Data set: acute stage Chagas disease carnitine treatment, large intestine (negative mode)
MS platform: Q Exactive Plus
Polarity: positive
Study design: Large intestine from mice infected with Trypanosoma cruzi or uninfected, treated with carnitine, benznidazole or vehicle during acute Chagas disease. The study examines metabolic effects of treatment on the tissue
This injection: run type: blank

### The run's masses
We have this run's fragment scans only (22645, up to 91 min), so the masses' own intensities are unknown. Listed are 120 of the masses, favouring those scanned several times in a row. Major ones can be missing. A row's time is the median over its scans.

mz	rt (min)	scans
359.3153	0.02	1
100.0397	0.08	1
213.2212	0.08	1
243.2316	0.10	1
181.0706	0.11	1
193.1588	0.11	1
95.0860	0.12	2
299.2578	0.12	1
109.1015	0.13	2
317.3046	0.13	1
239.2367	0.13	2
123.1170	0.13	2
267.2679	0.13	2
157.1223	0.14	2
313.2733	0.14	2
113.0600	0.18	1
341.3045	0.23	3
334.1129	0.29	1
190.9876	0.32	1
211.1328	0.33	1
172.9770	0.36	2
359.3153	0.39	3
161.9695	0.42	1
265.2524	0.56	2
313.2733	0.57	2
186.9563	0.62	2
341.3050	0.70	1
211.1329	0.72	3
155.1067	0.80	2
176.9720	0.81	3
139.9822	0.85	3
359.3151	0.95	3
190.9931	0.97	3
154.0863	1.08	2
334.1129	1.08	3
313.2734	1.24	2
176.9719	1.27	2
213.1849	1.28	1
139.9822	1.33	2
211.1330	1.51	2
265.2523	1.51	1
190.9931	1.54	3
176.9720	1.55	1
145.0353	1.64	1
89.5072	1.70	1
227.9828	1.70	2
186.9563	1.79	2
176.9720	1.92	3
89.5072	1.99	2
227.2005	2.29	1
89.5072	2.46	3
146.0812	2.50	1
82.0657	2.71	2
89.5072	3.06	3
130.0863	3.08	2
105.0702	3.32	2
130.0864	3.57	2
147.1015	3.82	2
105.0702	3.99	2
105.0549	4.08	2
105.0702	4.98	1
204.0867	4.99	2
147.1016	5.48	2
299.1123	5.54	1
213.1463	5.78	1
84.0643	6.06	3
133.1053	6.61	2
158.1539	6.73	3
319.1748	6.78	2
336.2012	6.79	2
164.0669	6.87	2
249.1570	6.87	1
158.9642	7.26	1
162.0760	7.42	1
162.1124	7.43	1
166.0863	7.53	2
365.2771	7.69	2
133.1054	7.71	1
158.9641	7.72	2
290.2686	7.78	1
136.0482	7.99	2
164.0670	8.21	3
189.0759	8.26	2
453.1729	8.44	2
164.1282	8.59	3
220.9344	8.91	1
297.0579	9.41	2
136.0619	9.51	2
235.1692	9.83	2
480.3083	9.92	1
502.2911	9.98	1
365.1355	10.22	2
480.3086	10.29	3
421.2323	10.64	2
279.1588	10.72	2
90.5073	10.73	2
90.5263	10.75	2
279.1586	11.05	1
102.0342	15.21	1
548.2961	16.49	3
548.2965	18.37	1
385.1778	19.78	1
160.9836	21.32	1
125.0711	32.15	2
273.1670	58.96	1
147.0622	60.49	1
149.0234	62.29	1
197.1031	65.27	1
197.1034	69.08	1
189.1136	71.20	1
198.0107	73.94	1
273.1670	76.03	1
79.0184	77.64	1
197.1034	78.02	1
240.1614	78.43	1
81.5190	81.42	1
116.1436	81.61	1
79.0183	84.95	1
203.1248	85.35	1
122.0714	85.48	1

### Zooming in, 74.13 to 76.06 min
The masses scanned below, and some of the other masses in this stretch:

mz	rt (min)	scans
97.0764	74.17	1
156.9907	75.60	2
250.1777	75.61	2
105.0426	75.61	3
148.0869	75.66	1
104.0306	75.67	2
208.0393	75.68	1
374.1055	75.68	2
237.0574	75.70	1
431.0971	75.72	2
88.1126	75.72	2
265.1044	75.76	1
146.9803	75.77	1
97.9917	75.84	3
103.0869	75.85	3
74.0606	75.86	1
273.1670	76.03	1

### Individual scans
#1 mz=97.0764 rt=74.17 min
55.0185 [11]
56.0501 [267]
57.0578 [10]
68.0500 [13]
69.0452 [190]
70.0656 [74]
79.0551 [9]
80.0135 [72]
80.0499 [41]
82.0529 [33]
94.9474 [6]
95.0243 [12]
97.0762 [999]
Composition C5H9N2+; not identified further.
Fragment ions:
- 56.0501 C3H6N+ (loss of C2H3N)
- 68.0500 C4H6N+ (loss of CH3N)
- 69.0452 C3H5N2+ (loss of C2H4)
- 70.0656 C4H8N+ (loss of HCN)
- 80.0499 C5H6N+ (loss of NH3)
- 97.0762 C5H9N2+ precursor

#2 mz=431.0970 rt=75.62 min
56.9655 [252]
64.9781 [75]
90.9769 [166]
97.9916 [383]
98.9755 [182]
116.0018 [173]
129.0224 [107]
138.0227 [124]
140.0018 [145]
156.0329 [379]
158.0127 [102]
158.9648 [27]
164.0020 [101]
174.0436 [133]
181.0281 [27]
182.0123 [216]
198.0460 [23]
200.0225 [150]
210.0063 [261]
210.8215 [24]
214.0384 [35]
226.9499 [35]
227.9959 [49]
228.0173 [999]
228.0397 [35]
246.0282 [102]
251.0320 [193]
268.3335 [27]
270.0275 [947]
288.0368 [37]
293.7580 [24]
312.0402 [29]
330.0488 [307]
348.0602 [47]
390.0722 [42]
Probably not a sample metabolite as such: calcium adduct ion, CaC15H23N2O10+.

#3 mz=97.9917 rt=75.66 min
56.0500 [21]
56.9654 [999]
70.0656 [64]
Reads as inorganic or metal-containing ion. This scan alone may not settle the call.

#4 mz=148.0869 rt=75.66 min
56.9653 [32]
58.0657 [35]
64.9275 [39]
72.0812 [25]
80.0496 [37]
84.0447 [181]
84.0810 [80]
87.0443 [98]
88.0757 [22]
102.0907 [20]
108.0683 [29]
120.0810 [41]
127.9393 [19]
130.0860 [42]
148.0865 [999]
Ion formula probably C8H10N3+.

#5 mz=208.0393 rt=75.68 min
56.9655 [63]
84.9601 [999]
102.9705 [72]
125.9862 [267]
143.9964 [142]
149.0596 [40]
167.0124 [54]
Reads as inorganic or metal-containing ion.

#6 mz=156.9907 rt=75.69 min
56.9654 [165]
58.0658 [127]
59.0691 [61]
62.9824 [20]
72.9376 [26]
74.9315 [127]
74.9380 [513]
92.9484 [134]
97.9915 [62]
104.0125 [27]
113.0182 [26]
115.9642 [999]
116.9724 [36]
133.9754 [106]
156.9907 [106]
Reads as inorganic or metal-containing ion.

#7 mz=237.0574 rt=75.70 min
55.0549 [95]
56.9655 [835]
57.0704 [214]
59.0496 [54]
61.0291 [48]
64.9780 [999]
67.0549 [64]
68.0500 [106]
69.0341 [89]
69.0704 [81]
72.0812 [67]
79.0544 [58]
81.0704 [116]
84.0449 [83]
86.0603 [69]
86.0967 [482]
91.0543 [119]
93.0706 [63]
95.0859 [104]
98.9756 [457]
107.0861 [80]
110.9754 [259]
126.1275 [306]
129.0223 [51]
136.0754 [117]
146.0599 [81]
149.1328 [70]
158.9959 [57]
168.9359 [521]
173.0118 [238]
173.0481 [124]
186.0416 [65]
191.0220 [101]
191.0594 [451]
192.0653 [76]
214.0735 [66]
Low-mass fragments fit 95.0859 C7H11+, 91.0543 C7H7+, 79.0544 C6H7+.

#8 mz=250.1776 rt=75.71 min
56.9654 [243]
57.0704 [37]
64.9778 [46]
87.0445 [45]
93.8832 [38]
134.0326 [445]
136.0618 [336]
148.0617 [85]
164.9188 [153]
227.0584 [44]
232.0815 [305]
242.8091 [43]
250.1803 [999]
Low-mass fragments fit 148.0617 C6H6N5+, 136.0618 C5H6N5+, 87.0445 C4H7O2+.

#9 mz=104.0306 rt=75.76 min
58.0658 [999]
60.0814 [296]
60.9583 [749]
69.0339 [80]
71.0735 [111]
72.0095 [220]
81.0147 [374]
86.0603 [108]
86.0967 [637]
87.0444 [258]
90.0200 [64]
No confident match or formula.

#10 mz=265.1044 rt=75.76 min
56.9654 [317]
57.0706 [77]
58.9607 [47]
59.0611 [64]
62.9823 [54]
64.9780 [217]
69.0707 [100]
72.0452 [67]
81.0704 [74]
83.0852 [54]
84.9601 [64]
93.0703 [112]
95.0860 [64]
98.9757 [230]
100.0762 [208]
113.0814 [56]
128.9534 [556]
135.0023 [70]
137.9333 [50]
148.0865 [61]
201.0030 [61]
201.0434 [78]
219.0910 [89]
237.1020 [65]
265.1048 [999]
Low-mass fragments fit 95.0860 C7H11+, 93.0703 C7H9+, 83.0852 C6H11+.

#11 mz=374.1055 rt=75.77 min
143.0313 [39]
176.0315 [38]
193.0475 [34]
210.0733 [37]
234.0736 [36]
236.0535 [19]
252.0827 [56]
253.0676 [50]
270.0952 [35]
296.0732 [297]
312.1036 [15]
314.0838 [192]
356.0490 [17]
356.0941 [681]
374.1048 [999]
Likely formula C13H21NO10 ([M+Na]+, ion C13H21NNaO10+).

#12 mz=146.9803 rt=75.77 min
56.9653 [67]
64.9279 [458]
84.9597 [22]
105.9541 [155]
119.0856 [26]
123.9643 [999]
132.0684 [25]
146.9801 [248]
Reads as inorganic or metal-containing ion.

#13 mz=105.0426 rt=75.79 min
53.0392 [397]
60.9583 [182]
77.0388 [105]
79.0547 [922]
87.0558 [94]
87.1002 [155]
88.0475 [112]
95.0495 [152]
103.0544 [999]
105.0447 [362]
Unknown.

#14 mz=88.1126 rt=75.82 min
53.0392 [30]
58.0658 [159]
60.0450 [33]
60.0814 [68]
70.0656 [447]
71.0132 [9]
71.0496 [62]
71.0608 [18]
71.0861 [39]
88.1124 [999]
Likely formula C5H13N ([M+H]+, ion C5H14N+).

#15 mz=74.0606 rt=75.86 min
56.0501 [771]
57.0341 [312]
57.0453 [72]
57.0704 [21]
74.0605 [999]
Ion formula probably C3H8NO+.
Structure candidates for C3H7NO [M+H]+, most likely first:
- 15% 2-aminoprop-2-en-1-ol, C=C(N)CO
- 11% N-Methylacetamide, CNC(C)=O
- 9% Propanamide, CCC(N)=O
- 8% 3-aminoprop-2-en-1-ol, NC=CCO
- 7% Aminoacetone, CC(=O)CN
- 50% none of these
Fragment ions:
- 56.0501 C3H6N+ (loss of H2O)
- 57.0341 C3H5O+ (loss of NH3)
- 74.0605 C3H8NO+ precursor

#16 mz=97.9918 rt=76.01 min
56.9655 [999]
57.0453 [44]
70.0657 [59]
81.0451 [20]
Reads as inorganic or metal-containing ion. This scan alone may not settle the call.

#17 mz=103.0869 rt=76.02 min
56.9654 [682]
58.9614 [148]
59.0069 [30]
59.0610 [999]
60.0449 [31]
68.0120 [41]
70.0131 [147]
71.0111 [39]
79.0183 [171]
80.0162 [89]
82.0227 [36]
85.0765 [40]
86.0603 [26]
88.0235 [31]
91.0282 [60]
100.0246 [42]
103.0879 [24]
Ion formula probably C4H11N2O+. Another ion of the same compound would help confirm this. Much of the strong signal is not assigned to this ion.

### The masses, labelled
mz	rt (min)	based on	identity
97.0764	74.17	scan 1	C5H9N2+
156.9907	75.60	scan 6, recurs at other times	probably an inorganic or metal-containing ion (perhaps background, or a peak's tail)
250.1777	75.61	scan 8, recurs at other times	not assigned (perhaps background, or a peak's tail)
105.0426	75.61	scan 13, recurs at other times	not assigned (perhaps background, or a peak's tail)
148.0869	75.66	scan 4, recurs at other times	tentatively C8H10N3+ (perhaps background, or a peak's tail)
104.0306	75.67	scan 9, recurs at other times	not assigned (perhaps background, or a peak's tail)
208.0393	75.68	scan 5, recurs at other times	probably an inorganic or metal-containing ion (perhaps background, or a peak's tail)
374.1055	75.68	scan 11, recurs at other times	probably C13H21NO10 [M+Na]+ (perhaps background, or a peak's tail)
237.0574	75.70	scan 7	not assigned
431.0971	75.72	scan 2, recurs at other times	probably a calcium adduct ion (perhaps background, or a peak's tail)
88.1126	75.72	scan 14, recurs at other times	probably C5H13N [M+H]+ (perhaps background, or a peak's tail)
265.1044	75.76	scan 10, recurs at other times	not assigned (perhaps background, or a peak's tail)
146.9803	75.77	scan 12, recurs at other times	probably an inorganic or metal-containing ion (perhaps background, or a peak's tail)
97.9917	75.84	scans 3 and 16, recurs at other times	probably an inorganic or metal-containing ion (perhaps background, or a peak's tail)
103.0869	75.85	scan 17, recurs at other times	tentatively C4H11N2O+ (the spectrum may be mixed) (perhaps background, or a peak's tail)
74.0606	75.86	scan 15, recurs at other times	tentatively C3H8NO+ (perhaps background, or a peak's tail)
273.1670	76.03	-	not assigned